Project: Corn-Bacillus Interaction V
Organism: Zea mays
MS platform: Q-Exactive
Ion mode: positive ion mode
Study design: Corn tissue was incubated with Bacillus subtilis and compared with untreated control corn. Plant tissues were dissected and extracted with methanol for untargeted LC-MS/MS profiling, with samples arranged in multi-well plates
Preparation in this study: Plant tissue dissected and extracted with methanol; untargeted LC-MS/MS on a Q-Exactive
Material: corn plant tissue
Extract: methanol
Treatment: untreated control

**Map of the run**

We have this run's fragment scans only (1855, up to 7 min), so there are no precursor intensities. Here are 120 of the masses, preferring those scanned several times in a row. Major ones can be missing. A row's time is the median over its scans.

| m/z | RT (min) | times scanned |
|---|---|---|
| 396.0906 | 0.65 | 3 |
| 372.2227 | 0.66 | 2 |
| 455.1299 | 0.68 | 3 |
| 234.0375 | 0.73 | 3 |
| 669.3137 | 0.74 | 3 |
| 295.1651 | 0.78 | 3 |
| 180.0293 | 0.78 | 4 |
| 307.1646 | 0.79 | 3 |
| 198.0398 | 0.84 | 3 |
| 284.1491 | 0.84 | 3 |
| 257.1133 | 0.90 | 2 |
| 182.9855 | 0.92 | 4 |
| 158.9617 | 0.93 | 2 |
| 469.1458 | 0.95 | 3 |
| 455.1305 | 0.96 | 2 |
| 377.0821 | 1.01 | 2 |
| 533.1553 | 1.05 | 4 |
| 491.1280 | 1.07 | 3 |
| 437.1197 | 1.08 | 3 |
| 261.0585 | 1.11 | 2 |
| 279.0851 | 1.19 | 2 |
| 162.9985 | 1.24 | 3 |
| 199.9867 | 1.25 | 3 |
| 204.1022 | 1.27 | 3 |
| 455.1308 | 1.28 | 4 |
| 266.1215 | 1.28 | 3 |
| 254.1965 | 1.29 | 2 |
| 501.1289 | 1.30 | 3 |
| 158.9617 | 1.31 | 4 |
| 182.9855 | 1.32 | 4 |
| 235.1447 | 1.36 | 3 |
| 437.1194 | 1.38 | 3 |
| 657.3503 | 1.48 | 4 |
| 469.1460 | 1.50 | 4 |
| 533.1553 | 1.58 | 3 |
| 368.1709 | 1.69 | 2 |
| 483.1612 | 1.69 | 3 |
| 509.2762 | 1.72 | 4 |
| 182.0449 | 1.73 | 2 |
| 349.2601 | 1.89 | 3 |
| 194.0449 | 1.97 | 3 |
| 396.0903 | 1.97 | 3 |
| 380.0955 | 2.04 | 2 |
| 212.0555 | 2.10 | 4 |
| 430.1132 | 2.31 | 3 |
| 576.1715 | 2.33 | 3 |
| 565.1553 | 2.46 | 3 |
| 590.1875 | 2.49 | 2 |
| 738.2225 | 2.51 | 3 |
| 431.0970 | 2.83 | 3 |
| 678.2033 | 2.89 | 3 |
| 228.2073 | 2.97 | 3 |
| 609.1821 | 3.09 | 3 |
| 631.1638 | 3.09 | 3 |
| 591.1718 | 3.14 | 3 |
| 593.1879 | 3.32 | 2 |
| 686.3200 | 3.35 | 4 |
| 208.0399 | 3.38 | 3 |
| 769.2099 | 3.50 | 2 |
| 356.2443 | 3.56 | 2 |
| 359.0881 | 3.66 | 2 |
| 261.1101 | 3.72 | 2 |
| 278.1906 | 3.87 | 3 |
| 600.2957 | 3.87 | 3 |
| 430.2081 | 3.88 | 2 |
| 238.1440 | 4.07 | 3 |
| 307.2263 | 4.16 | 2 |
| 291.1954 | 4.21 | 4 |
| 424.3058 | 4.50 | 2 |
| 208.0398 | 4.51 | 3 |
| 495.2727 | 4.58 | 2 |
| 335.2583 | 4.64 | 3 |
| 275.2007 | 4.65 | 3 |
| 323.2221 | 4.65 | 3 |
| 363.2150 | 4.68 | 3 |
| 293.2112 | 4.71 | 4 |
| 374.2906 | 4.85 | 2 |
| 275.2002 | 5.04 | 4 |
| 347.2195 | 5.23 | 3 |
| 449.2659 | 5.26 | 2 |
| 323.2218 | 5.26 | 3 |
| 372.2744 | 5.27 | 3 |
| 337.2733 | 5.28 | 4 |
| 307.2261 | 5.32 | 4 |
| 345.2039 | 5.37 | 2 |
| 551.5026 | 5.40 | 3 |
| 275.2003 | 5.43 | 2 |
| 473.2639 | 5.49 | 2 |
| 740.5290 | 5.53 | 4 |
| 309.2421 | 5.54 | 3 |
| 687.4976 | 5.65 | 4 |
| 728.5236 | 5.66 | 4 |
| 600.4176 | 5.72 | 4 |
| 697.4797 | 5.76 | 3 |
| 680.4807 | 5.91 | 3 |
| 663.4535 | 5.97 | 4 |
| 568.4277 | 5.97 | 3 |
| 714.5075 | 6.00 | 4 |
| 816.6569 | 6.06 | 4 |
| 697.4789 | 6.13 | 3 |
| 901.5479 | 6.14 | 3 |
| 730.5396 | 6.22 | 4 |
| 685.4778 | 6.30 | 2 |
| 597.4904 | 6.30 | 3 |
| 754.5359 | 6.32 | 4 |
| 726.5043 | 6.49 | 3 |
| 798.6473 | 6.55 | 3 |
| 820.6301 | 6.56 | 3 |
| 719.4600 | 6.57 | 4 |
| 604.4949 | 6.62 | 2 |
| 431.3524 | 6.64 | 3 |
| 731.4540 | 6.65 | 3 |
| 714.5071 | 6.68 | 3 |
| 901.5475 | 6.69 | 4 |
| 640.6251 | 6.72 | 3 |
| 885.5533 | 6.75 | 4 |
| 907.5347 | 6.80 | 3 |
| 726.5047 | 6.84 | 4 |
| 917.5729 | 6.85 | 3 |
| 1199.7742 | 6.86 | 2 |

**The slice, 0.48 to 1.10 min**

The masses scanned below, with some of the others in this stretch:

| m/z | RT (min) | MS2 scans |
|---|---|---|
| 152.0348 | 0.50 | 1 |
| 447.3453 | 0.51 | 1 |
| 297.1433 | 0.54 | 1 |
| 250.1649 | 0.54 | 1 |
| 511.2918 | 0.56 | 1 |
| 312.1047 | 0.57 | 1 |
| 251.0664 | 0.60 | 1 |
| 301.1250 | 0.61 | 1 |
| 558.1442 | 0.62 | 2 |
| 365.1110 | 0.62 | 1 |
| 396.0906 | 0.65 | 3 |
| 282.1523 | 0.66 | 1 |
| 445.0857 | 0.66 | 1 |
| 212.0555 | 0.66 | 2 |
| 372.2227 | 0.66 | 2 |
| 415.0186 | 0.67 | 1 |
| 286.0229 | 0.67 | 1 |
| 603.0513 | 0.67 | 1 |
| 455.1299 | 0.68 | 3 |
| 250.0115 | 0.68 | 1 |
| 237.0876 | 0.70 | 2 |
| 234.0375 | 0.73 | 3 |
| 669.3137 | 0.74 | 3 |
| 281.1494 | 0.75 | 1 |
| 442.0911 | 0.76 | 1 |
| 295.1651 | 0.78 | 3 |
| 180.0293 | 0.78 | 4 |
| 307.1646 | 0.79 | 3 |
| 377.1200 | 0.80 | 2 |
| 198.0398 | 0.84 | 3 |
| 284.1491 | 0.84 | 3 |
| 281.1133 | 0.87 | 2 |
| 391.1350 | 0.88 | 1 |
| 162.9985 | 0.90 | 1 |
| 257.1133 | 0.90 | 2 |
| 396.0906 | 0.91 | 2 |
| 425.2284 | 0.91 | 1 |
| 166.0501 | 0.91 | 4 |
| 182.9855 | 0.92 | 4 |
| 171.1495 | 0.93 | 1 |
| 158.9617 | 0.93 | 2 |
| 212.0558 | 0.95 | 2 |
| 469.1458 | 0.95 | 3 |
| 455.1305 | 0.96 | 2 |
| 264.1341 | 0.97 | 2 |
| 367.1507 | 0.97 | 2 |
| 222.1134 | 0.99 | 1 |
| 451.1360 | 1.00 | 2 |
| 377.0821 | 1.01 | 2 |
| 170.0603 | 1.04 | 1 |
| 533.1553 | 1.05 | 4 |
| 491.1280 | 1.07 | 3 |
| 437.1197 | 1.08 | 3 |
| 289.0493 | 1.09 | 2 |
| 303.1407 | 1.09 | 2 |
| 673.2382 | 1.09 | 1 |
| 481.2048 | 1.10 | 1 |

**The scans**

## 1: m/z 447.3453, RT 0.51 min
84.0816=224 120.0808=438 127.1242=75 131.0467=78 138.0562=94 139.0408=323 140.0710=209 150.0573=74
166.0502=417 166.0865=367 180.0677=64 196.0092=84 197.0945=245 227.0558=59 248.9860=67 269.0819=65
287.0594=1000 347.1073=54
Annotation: Small ions: 140.0710 C7H10NO2+, 120.0808 C8H10N+. Commonly read as 120.0808 (phenylalanine immonium), though other structures fit.

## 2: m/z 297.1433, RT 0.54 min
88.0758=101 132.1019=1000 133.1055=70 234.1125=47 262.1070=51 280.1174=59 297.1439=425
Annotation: Formula candidates: C14H21N2O5+ 0.78. Assuming C14H21N2O5+: fragments: 280.1174 C14H18NO5+, 262.1070 C14H16NO4+, 234.1125 C13H16NO3+, 132.1019 C6H14NO2+, 88.0758 C4H10NO+.

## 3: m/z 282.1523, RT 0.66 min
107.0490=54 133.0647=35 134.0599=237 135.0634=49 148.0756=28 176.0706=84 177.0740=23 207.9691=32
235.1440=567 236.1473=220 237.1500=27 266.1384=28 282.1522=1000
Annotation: Ion formula probably C14H21N2O4+. What was isolated is the M+1 isotope of that ion. Estimated probability 0.71.

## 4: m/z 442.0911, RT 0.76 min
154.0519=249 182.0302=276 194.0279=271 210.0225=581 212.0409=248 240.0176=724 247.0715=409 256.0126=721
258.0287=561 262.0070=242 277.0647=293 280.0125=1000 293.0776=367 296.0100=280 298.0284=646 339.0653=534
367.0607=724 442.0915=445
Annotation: Formula candidates: C17H20N3O9S+ 0.80. Top candidate: [M+H]+ of C17H19N3O9S. Assuming C17H20N3O9S+: assigned ions: 367.0607 C15H15N2O7S+, 339.0653 C14H15N2O6S+, 298.0284 C14H8N3O3S+, 293.0776 C13H13N2O6+, 280.0125 C8H10NO8S+, 277.0647 C13H13N2O3S+, 258.0287 C6H12NO8S+, 256.0126 C6H10NO8S+, 247.0715 C12H11N2O4+, 240.0176 C6H10NO7S+, 212.0409 C5H10NO8+, 210.0225 C9H8NO3S+, 194.0279 C9H8NO2S+, 182.0302 C4H8NO7+.

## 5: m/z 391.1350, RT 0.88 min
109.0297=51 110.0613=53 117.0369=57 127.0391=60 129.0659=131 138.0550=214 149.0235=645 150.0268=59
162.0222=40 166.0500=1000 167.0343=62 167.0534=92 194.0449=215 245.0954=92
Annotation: Likely DIMBOA + O-Hex, COc1ccc2c(c1)OC(OC1OC(CO)C(O)C(O)C1O)C(=O)N2O or a close isomer (C15H19NO10, [M+NH4]+). Estimated probability 0.70.
Assigned peaks:
194.0449 C9H8NO4+
167.0343 C8H7O4+
166.0500 C8H8NO3+
149.0235 C8H5O3+
138.0550 C7H8NO2+
129.0659 C5H9N2O2+
127.0391 C6H7O3+

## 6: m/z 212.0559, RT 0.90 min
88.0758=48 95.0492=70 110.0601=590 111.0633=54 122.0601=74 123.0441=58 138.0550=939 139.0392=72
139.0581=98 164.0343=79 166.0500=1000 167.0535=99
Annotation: [M+H]+ of C9H9NO5, probably DIMBOA, COc1ccc2c(c1)OC(O)C(=O)N2O. Estimated probability 0.78.
Candidates for C9H9NO5 [M+H]+, with the chance of each:
DIMBOA, COc1ccc2c(c1)OC(O)C(=O)N2O: 78%
something else: 22%
Assigned peaks:
166.0500 C8H8NO3+ (loss of CH2O2)
164.0343 C8H6NO3+ (loss of CH4O2)
139.0392 C7H7O3+ (loss of C2H3NO2)
138.0550 C7H8NO2+ (loss of C2H2O3)
123.0441 C7H7O2+ (loss of C2H3NO3)
122.0601 C7H8NO+ (loss of C2H2O4)
110.0601 C6H8NO+
95.0492 C6H7O+

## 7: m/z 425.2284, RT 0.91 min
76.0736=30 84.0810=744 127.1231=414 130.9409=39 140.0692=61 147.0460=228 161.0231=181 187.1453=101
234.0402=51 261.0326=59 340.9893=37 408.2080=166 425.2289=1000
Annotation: Small ions: 127.1231 C7H15N2+, 84.0810 C5H10N+. Commonly read as 84.0810 (lysine or pipecolate immonium), though other structures fit.

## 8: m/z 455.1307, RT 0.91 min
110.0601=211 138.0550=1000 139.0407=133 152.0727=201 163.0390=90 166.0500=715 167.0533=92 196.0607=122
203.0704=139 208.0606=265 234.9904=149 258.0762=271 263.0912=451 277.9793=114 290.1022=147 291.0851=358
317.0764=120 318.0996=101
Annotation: Small ions: 138.0550 C7H8NO2+, 110.0601 C6H8NO+.

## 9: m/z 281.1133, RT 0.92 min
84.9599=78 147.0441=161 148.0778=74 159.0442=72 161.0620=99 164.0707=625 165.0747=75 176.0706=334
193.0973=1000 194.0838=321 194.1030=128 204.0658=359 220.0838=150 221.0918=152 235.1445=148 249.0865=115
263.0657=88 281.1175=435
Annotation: Ion formula probably C13H17N2O5+. Estimated probability 0.61.
Assigned peaks:
249.0865 C12H13N2O4+ (loss of CH4O)
221.0918 C11H13N2O3+ (loss of C2H4O2)
220.0838 C11H12N2O3+•
204.0658 C11H10NO3+ (loss of C2H7NO2)
193.0973 C10H13N2O2+ (loss of C3H4O3)
176.0706 C10H10NO2+
164.0707 C9H10NO2+
159.0442 C10H7O2+
147.0441 C9H7O2+

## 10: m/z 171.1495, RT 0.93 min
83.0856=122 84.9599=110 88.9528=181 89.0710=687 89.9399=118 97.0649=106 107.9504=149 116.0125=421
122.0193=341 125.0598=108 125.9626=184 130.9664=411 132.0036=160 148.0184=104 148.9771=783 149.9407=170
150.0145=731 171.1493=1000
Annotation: Ion formula probably C9H19N2O+. A better scan would help confirm this. Some main peaks are unassigned, so the spectrum may be mixed.

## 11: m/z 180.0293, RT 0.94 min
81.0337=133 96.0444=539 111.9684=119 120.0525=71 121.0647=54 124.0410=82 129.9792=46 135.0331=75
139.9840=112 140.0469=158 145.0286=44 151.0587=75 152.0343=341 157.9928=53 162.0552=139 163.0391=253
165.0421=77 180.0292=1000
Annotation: Ion formula C8H6NO4+; adduct and structure open. A better scan would help confirm this.

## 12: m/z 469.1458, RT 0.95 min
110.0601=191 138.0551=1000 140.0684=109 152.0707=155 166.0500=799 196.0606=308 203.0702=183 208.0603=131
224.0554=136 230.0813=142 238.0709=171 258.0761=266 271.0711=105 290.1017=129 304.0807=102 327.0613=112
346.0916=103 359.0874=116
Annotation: Formula candidates: C20H25N2O11+ 0.76. Top candidate: [M+H]+ of C20H24N2O11. Assuming C20H25N2O11+: peaks explained: 359.0874 C17H15N2O7+, 346.0916 C17H16NO7+, 304.0807 C15H14NO6+, 290.1017 C15H16NO5+, 271.0711 C14H11N2O4+, 258.0761 C14H12NO4+, 238.0709 C11H12NO5+, 230.0813 C13H12NO3+, 224.0554 C10H10NO5+, 208.0603 C10H10NO4+, 203.0702 C12H11O3+, 196.0606 C9H10NO4+, 166.0500 C8H8NO3+, 152.0707 C8H10NO2+, 138.0551 C7H8NO2+, 110.0601 C6H8NO+.

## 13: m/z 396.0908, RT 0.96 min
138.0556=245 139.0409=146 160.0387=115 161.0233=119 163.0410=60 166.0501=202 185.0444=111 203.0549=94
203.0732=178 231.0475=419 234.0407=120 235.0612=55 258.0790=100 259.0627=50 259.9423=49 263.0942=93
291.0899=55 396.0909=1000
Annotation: Appears at about the same time as scan 5, and together they fit one molecule, C15H19NO10, as [M+NH4]+ there and [M+Na]+ here. Tentatively DIMBOA + O-Hex, COc1ccc2c(c1)OC(OC1OC(CO)C(O)C(O)C1O)C(=O)N2O or a related isomer (C15H19NO10, [M+Na]+). Estimated probability 0.64.
Assigned peaks:
396.0909 precursor
235.0612 C12H11O5+
234.0407 C11H8NO5+
231.0475 C7H12NaO7+
203.0732 C15H9N+•
203.0549 C8H11O6+
185.0444 C8H9O5+
166.0501 C8H8NO3+
161.0233 C9H5O3+
160.0387 C9H6NO2+
138.0556 C7H8NO2+

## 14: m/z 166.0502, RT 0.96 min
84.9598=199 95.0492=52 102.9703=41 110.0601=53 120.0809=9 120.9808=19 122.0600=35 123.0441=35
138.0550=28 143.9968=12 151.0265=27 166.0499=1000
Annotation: Ion formula C8H8NO3+; adduct and structure open. Possibly formed in the source.

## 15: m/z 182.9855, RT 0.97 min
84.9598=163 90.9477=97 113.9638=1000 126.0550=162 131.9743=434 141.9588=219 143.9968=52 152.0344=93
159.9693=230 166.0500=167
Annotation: Reads as inorganic or metal-containing ion. Estimated probability 0.80.

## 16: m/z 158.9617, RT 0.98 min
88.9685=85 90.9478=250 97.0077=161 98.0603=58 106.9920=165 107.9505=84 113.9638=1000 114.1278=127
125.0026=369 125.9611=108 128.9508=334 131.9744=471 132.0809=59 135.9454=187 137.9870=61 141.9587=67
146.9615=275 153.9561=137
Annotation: Reads as salt cluster ion. Estimated probability 0.80.

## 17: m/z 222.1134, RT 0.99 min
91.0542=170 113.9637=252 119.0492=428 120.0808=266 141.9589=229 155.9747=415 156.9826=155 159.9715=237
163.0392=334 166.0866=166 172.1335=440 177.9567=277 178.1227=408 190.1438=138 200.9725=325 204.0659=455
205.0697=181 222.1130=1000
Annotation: Ion C12H16NO3+, likely [M+H]+ of C12H15NO3; structure open.

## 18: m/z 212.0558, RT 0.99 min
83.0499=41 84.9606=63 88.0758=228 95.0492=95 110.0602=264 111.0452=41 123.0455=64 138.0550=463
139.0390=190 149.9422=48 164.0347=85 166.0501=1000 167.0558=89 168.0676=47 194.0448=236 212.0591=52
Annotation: [M+H]+ of C9H9NO5, probably DIMBOA, COc1ccc2c(c1)OC(O)C(=O)N2O. Estimated probability 0.76. Class: Benzoxazines.
Candidates for C9H9NO5 [M+H]+, with the chance of each:
DIMBOA, COc1ccc2c(c1)OC(O)C(=O)N2O: 76%
something else: 24%
Assigned peaks:
194.0448 C9H8NO4+ (loss of H2O)
166.0501 C8H8NO3+ (loss of CH2O2)
164.0347 C8H6NO3+ (loss of CH4O2)
139.0390 C7H7O3+ (loss of C2H3NO2)
138.0550 C7H8NO2+ (loss of C2H2O3)
110.0602 C6H8NO+
95.0492 C6H7O+
83.0499 C5H7O+

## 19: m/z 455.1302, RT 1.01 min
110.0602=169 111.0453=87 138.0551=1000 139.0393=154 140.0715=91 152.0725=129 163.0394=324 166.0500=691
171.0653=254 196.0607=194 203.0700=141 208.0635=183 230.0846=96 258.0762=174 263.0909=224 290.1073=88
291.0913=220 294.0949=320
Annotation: Small ions: 139.0393 C7H7O3+, 138.0551 C7H8NO2+, 110.0602 C6H8NO+.

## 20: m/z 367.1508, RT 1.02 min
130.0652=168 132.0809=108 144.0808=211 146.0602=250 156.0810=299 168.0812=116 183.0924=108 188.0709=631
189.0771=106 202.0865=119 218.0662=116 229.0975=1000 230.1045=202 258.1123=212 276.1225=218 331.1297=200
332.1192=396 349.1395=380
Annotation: Likely 1-beta-D-Glucopyranosyl-L-tryptophan, NC(Cc1cn(C2OC(CO)C(O)C(O)C2O)c2ccccc12)C(=O)O or a close isomer (C17H22N2O7, [M+H]+). Estimated probability 0.85.
Assigned peaks:
349.1395 C17H21N2O6+ (loss of H2O)
331.1297 C17H19N2O5+ (loss of 2 H2O)
276.1225 C15H18NO4+ (loss of C2H5NO3)
258.1123 C15H16NO3+
230.1045 C13H14N2O2+•
229.0975 C13H13N2O2+
218.0662 C8H12NO6+
202.0865 C12H12NO2+
188.0709 C11H10NO2+
183.0924 C12H11N2+
168.0812 C12H10N+
156.0810 C11H10N+
146.0602 C9H8NO+
144.0808 C10H10N+
132.0809 C9H10N+
130.0652 C9H8N+

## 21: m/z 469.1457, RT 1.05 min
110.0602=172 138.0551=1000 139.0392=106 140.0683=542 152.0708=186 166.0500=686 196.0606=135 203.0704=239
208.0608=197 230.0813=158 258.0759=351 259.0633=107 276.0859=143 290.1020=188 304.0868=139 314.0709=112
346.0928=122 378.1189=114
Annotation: Small ions: 152.0708 C8H10NO2+, 139.0392 C7H7O3+, 138.0551 C7H8NO2+, 110.0602 C6H8NO+.

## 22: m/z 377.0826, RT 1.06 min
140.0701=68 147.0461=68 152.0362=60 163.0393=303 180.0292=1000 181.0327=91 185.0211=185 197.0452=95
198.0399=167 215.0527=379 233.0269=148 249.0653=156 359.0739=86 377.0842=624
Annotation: Ion formula probably C16H18NaO9+.

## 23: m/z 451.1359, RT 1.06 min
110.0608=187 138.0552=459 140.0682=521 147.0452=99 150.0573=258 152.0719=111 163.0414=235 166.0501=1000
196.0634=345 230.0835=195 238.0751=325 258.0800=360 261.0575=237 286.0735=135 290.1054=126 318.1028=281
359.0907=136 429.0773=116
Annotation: Small ions: 138.0552 C7H8NO2+, 110.0608 C6H8NO+.

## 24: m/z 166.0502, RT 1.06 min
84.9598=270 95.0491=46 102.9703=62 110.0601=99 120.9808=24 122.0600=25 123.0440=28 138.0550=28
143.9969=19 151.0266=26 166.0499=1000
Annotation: Reads as calcium adduct ion (CaC2H12N3O3+). Estimated probability 0.59.

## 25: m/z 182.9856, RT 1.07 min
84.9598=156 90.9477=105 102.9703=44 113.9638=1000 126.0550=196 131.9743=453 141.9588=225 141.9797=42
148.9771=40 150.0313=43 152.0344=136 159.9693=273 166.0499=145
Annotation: Reads as inorganic or metal-containing ion. Estimated probability 0.80.

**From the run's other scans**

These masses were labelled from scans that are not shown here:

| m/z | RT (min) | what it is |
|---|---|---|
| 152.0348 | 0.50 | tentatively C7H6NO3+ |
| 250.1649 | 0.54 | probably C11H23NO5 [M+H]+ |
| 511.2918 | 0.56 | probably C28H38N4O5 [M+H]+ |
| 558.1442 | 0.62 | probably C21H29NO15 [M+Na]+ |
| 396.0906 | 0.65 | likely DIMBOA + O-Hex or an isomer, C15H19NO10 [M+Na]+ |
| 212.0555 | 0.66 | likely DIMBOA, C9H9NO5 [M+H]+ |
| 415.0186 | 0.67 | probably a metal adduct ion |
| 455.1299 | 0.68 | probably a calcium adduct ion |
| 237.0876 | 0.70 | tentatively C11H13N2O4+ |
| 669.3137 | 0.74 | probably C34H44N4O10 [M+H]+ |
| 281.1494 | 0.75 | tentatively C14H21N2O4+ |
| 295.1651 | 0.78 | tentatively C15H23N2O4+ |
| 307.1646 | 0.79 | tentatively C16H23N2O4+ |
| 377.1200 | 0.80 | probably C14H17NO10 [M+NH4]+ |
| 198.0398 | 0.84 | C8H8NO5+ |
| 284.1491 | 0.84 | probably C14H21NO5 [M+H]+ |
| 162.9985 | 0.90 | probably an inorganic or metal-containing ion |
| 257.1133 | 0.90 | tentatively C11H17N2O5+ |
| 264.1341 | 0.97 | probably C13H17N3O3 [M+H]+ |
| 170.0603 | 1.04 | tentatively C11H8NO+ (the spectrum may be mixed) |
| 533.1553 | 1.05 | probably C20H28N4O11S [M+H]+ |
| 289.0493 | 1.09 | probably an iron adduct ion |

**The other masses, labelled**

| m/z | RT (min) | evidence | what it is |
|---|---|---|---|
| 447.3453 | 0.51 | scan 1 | unassigned |
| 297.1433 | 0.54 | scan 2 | unassigned |
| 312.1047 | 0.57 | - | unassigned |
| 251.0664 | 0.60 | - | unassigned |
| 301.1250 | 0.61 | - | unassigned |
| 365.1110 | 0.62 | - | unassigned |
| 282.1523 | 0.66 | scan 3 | perhaps an isotope peak of C14H21N2O4+ |
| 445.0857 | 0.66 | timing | probably [2M+Na]+ of the molecule that gives 212.0555 (likely DIMBOA) |
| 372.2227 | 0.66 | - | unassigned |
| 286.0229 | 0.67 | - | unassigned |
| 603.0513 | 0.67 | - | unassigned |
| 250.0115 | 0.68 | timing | probably [M+K]+ of the molecule that gives 212.0555 (likely DIMBOA) |
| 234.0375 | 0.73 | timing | probably [M+Na]+ of the molecule that gives 212.0555 (likely DIMBOA) |
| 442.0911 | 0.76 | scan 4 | unassigned |
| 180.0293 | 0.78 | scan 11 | probably C8H6NO4+ |
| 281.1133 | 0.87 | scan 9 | tentatively C13H17N2O5+ |
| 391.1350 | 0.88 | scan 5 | likely DIMBOA + O-Hex or an isomer, C15H19NO10 [M+NH4]+ |
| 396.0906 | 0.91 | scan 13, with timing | probably [M+Na]+ of the molecule that gives 391.1350 (likely DIMBOA + O-Hex or an isomer) |
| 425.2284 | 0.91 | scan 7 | unassigned |
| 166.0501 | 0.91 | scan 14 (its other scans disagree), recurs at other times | probably C8H8NO3+ (perhaps background, or a peak's tail) |
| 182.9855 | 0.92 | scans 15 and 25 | probably an inorganic or metal-containing ion |
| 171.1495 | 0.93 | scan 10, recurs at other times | tentatively C9H19N2O+ (the spectrum may be mixed) (perhaps background, or a peak's tail) |
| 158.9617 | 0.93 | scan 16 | probably a salt cluster ion |
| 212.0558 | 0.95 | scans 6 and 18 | likely DIMBOA, C9H9NO5 [M+H]+ |
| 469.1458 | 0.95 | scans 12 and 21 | unassigned |
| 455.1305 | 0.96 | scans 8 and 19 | unassigned |
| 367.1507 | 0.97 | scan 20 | likely 1-beta-D-Glucopyranosyl-L-tryptophan or an isomer, C17H22N2O7 [M+H]+ |
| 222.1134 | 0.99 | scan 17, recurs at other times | probably C12H15NO3 [M+H]+ (perhaps background, or a peak's tail) |
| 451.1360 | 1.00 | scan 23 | unassigned |
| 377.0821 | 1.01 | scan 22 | tentatively C16H18NaO9+ |
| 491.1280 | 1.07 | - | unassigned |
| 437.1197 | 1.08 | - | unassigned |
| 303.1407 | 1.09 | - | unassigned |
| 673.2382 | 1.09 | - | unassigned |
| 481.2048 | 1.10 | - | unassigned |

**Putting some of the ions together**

- At 0.66 min, 4 masses probably come from one molecule, likely DIMBOA (C9H9NO5): 212.0555 [M+H]+, 234.0375 [M+Na]+, 250.0115 [M+K]+ and 445.0857 [2M+Na]+.
- At 0.88 min, 2 masses probably come from one molecule, likely DIMBOA + O-Hex or an isomer (C15H19NO10): 391.1350 [M+NH4]+ and 396.0906 [M+Na]+.